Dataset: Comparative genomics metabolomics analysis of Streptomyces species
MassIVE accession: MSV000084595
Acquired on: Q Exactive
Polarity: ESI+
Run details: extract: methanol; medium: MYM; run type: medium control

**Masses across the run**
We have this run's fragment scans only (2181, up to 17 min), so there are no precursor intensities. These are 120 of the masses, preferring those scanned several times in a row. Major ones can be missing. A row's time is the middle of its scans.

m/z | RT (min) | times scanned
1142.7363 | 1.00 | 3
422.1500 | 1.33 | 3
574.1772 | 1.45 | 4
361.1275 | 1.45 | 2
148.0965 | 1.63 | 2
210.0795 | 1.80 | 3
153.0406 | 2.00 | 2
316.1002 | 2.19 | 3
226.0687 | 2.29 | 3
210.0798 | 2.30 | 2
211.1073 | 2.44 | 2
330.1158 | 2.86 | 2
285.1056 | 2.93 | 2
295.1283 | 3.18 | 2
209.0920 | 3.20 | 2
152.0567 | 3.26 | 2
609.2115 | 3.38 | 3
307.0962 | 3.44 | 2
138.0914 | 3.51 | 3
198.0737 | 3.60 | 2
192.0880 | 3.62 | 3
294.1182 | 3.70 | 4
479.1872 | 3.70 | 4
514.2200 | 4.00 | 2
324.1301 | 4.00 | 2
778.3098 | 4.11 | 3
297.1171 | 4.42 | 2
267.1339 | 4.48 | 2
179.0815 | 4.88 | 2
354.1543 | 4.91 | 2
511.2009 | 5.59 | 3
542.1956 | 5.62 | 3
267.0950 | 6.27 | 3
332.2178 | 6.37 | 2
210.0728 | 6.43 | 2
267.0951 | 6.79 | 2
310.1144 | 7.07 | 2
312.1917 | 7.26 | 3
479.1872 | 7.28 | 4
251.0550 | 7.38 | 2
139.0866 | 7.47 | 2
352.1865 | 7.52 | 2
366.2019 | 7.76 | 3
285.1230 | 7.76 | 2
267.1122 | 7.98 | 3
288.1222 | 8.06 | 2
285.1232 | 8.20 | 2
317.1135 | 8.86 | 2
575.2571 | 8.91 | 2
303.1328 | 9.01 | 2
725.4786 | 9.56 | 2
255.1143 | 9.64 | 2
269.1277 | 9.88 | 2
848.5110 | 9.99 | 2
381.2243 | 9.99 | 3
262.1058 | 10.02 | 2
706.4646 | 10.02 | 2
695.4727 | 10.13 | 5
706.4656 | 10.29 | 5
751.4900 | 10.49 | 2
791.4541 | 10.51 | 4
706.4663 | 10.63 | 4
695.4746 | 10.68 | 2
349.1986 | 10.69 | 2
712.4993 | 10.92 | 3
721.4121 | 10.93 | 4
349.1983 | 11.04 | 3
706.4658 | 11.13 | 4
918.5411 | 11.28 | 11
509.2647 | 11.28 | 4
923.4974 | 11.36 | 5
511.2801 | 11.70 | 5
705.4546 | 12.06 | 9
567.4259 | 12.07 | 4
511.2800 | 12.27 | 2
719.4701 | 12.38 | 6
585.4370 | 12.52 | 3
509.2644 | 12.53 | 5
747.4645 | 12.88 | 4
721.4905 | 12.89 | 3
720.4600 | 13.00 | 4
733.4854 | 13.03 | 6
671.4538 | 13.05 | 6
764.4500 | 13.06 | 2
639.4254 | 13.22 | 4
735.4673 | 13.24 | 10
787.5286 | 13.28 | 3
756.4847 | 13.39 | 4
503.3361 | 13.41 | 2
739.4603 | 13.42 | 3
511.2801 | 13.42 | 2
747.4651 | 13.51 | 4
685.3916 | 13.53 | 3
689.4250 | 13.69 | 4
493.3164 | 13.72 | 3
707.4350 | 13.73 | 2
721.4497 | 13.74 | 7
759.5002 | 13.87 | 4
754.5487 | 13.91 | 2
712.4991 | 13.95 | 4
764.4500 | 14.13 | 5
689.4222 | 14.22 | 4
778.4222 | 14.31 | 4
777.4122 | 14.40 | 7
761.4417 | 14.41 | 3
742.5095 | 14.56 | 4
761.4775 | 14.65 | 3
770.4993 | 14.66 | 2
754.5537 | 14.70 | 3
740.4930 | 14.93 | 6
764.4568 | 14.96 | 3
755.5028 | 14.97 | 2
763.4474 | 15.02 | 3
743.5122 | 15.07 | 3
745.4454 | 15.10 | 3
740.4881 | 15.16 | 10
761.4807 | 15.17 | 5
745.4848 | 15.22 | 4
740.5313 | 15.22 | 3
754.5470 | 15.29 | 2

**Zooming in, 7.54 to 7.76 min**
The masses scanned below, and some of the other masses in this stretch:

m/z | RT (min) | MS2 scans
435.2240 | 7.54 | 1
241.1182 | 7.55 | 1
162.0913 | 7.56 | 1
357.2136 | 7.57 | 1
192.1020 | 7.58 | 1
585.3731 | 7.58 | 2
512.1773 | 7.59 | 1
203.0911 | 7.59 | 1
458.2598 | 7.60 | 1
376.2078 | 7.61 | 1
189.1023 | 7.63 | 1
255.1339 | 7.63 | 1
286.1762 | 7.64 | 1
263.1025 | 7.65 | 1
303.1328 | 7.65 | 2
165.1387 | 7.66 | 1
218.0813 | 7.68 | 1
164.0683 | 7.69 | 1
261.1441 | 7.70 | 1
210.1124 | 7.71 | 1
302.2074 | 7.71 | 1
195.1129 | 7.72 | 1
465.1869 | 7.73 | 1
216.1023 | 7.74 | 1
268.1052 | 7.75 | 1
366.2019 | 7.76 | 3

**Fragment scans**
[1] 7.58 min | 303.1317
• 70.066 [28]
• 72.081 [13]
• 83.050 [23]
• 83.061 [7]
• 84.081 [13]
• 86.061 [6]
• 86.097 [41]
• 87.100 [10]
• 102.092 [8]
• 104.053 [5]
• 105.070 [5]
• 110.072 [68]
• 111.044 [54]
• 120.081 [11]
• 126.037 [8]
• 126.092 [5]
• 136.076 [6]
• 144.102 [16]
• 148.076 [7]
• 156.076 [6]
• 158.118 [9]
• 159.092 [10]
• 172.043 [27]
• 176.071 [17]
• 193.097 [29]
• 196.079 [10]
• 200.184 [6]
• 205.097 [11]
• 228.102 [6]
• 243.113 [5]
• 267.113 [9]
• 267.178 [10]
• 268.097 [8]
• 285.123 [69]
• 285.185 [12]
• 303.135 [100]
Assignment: Assigned ions: 285.123 C16H17N2O3+, 111.044 C6H7O2+. Ion formula probably C16H19N2O4+. Estimated probability 0.61.

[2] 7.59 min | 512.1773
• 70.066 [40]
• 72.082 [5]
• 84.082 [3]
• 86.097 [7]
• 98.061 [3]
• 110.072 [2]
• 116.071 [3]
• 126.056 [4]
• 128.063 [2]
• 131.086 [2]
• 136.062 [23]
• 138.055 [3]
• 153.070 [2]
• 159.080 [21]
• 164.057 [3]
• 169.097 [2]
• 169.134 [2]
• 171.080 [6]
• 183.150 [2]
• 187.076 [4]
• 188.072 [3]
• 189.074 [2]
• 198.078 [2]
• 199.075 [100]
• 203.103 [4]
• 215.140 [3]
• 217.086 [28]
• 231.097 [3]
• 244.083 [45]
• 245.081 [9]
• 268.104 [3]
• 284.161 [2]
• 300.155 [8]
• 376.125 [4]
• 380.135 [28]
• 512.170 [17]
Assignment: Precursor loses C5H8O4 to 380.135. Fragments with one fitting formula: 159.080 C11H11O+, 136.062 C5H6N5+, 86.097 C5H12N+. Possible markers: 136.062 (protonated adenine).

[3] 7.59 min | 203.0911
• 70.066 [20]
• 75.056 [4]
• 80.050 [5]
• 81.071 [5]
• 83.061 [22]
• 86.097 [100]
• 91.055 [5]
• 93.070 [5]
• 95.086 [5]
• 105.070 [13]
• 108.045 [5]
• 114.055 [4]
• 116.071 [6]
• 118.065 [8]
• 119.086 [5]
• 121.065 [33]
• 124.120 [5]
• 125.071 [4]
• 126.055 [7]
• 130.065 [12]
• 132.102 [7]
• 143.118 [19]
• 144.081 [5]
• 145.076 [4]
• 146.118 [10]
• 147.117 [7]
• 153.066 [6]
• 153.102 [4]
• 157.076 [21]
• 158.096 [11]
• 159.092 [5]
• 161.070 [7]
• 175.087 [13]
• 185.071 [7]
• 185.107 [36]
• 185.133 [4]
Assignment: Fragments with one fitting formula: 157.076 C10H9N2+, 130.065 C9H8N+, 118.065 C8H8N+, 105.070 C8H9+, 83.061 C4H7N2+.

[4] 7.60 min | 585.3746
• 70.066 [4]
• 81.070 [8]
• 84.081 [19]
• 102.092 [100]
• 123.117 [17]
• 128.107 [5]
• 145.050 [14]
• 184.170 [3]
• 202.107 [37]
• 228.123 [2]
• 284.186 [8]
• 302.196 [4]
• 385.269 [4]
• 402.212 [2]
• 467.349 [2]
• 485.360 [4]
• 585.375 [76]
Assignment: Peaks explained: 202.107 C9H16NO4+, 102.092 C5H12NO+. Ion formula probably C30H53N2O9+. Estimated probability 0.69.
Ranked candidates for C30H52N2O9 [M+H]+:
  CC1(C)CC(OC(=O)CCC(=O)OC2CC(C)(C)N(CCOC(=O)CCC(=O)O)C(C)(C)C2)CC(C)(C)N1CCO (in silico) 10%
  something else 90%

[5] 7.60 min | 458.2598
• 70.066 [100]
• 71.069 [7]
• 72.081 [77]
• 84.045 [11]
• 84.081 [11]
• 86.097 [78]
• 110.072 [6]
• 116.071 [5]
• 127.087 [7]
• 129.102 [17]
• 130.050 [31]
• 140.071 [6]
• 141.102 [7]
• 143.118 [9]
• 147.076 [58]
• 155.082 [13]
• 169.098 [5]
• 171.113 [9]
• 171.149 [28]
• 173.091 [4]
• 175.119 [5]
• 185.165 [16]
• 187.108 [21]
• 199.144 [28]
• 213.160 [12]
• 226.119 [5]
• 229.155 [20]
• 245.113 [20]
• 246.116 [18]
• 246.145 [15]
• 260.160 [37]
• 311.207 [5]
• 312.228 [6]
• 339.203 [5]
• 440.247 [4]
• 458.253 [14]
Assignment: Ion formula probably C20H36N5O7+. This scan alone may not settle the call. Estimated probability 0.71.

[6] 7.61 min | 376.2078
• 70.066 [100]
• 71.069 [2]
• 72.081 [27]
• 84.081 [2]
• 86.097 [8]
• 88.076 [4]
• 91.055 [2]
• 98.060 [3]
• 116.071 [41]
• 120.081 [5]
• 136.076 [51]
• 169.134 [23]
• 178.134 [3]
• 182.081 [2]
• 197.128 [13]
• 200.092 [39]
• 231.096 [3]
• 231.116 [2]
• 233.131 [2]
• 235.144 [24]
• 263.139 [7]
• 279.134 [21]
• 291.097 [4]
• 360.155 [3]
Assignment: Ion formula probably C16H30N3O7+. Another ion of the same compound would help confirm this. Estimated probability 0.85.

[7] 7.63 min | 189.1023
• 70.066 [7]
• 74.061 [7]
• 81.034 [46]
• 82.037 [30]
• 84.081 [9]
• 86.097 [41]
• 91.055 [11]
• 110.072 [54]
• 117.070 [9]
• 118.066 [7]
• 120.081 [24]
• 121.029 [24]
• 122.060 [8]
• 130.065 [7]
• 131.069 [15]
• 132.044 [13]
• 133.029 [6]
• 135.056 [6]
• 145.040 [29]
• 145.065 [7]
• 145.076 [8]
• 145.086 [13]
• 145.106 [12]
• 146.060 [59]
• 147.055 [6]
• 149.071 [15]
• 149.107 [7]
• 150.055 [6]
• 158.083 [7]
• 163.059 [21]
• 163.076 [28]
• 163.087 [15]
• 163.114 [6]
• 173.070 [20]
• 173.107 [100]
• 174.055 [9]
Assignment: Assigned product ions: 146.060 C9H8NO+, 81.034 C5H5O+. Ion formula probably C11H13N2O+.

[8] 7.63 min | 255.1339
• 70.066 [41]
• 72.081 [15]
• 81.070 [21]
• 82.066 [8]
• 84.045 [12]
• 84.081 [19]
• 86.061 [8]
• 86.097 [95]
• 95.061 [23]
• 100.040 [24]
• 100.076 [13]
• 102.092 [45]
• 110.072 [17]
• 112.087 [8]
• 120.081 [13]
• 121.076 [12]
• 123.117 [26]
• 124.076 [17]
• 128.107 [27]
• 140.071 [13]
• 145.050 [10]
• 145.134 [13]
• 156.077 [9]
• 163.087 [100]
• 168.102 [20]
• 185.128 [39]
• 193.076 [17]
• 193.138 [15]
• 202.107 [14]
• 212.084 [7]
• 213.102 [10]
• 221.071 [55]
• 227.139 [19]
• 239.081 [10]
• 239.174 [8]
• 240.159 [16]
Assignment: Precursor loses CO to 227.139. Fragments with one fitting formula: 128.107 C7H14NO+, 123.117 C9H15+, 102.092 C5H12NO+, 100.040 C4H6NO2+, 86.097 C5H12N+. Possible markers: 86.097 (leucine or isoleucine immonium).

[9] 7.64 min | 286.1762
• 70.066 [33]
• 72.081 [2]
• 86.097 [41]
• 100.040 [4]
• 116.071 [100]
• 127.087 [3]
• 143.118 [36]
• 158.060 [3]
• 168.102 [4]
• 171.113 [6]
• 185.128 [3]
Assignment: [M+H]+ of C13H23N3O4; a weak lead is Ala-Val-Pro, CC(N)C(=O)NC(C(=O)N1CCCC1C(=O)O)C(C)C or something close to it. Estimated probability 0.52. Likely class: Carboxylic acids and derivatives.
Ranked candidates for C13H23N3O4 [M+H]+:
  Ala-Val-Pro, CC(N)C(=O)NC(C(=O)N1CCCC1C(=O)O)C(C)C 31%
  Val-Ala-Pro, CC(NC(=O)C(N)C(C)C)C(=O)N1CCCC1C(=O)O 4%
  CC(C)CC(N)C(=O)NCC(=O)N1CCCC1C(=O)O 4%
  something else 61%

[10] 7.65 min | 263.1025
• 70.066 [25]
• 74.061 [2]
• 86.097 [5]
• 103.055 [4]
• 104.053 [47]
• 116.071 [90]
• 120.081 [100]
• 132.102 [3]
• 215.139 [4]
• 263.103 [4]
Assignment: Assigned ions: 120.081 C8H10N+, 116.071 C5H10NO2+, 70.066 C4H8N+. Ion formula probably C13H15N2O4+. Estimated probability 0.68.
Ranked candidates for C13H14N2O4 [M+H]+:
  O=C(O)CC1NC(=O)C(Cc2ccccc2)NC1=O 7%
  6-amino-3-benzyl-1,4-oxazocane-2,5,8-trione, NC1CC(=O)OC(=O)C(Cc2ccccc2)NC1=O 4%
  something else 89%

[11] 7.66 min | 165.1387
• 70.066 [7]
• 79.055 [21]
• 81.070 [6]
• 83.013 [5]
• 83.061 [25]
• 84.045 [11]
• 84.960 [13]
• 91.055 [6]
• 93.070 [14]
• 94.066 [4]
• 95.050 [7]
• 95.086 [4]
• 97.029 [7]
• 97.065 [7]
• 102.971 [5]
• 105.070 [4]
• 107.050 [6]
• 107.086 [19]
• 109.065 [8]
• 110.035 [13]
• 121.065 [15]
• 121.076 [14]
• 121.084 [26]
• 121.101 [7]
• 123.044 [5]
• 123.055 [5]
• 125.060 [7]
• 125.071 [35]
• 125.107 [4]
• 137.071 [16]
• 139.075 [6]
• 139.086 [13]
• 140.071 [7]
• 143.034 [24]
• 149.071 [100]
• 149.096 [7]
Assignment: Ion formula probably C10H17N2+. This scan alone may not settle the call. Much of the strong signal is not assigned to this ion.

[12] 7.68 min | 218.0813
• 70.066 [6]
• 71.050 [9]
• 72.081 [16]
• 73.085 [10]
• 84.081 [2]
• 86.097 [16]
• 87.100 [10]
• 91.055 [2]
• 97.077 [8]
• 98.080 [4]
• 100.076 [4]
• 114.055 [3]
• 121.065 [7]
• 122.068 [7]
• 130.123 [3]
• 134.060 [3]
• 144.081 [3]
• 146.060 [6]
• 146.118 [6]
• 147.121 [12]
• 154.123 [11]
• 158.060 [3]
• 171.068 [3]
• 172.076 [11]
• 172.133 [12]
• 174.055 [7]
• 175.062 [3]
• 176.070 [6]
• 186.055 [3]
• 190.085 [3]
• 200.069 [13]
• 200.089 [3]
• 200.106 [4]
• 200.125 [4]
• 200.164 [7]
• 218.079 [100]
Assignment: Precursor loses CH4O to 186.055, CH2O2 to 172.076, C2H4O2 to 158.060, C2H2O3 to 144.081. Fragments with one fitting formula: 144.081 C10H10N+, 121.065 C8H9O+, 97.077 C5H9N2+, 91.055 C7H7+, 84.081 C5H10N+.

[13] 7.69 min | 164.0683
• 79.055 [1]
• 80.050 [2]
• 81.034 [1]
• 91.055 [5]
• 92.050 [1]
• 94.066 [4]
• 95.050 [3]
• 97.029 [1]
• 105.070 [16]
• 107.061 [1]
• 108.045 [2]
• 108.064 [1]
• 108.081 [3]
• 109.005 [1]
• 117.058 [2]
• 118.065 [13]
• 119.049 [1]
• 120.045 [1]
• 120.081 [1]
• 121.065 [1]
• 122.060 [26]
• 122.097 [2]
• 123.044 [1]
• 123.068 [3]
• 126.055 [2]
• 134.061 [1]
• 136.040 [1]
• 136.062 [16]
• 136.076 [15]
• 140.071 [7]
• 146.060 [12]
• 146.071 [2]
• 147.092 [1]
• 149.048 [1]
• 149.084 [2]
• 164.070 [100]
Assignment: Peaks explained: 146.060 C9H8NO+, 136.076 C8H10NO+, 122.060 C7H8NO+, 118.065 C8H8N+, 105.070 C8H9+, 91.055 C7H7+. Likely formula C9H9NO2 ([M+H]+, ion C9H10NO2+). Estimated probability 0.77.

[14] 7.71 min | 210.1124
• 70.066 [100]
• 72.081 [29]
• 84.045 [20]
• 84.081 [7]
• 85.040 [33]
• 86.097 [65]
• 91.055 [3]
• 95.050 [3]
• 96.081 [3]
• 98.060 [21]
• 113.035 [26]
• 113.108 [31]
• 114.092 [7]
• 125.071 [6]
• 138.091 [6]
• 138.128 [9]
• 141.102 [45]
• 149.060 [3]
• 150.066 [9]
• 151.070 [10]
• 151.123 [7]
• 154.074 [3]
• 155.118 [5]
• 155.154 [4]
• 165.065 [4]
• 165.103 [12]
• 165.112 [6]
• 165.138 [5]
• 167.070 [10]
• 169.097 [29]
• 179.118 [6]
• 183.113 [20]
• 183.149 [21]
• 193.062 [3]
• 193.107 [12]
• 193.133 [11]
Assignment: Assigned product ions: 86.097 C5H12N+, 72.081 C4H10N+, 70.066 C4H8N+. Ion formula C11H16NO3+; adduct and structure open. Much of the strong signal is not assigned to this ion.

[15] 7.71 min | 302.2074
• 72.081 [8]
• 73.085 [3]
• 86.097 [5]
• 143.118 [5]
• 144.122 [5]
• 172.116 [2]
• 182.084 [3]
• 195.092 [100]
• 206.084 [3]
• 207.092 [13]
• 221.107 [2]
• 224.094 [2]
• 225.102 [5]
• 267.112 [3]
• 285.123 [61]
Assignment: Assigned product ions: 143.118 C7H15N2O+, 86.097 C5H12N+, 72.081 C4H10N+. Likely formula C14H27N3O4 ([M+H]+, ion C14H28N3O4+). Much of the strong signal is not assigned to this ion.

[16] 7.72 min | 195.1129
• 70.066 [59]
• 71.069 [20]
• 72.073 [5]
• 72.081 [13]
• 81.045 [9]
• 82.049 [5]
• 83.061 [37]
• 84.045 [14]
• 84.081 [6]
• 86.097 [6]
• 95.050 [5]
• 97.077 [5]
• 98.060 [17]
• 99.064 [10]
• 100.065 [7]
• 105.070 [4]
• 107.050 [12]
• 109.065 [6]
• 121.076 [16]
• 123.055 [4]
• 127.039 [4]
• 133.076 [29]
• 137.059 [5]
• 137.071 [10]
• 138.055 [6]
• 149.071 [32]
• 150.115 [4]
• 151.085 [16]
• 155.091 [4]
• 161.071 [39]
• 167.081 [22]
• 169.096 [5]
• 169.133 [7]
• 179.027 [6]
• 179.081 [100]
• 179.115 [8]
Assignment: Fragments: 179.081 C9H11N2O2+, 161.071 C9H9N2O+, 83.061 C4H7N2+, 70.066 C4H8N+. Ion formula probably C10H15N2O2+. Estimated probability 0.81.

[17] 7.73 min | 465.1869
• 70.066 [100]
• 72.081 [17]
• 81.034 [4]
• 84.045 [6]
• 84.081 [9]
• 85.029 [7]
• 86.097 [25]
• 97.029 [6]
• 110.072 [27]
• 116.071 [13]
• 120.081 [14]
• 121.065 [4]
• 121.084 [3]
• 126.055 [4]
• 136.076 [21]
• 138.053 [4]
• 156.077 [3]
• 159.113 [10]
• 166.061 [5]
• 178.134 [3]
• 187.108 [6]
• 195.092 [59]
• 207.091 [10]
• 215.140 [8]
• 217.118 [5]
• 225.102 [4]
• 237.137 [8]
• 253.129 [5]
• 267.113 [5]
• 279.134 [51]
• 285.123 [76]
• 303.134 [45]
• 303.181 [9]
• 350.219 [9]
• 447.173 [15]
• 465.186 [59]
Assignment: Likely formula C22H28N2O9 ([M+H]+, ion C22H29N2O9+). This scan alone may not settle the call. Estimated probability 0.87.

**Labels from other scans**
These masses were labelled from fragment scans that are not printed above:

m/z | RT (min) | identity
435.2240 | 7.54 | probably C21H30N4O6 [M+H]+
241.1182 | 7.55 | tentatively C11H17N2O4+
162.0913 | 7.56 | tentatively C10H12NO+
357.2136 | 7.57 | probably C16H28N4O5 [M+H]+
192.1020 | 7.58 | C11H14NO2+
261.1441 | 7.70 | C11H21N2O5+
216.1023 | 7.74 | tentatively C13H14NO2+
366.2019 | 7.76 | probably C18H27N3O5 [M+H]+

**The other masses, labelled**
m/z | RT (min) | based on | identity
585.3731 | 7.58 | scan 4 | tentatively C30H53N2O9+
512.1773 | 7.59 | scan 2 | unknown
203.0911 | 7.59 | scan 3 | unknown
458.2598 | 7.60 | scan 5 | tentatively C20H36N5O7+
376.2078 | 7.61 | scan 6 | tentatively C16H30N3O7+
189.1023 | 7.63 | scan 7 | tentatively C11H13N2O+
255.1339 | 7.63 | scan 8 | unknown
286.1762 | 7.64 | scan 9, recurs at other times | tentatively Ala-Val-Pro or an isomer, C13H23N3O4 [M+H]+ (perhaps background, or a peak's tail)
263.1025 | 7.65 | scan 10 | tentatively C13H15N2O4+
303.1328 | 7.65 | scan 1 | tentatively C16H19N2O4+
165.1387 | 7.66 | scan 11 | tentatively C10H17N2+ (the spectrum may be mixed)
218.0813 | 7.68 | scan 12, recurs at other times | unknown (perhaps background, or a peak's tail)
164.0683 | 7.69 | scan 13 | probably C9H9NO2 [M+H]+
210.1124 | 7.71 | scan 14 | probably C11H16NO3+ (the spectrum may be mixed)
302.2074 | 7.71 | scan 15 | probably C14H27N3O4 [M+H]+ (the spectrum may be mixed)
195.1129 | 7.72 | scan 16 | tentatively C10H15N2O2+
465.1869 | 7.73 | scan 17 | probably C22H28N2O9 [M+H]+
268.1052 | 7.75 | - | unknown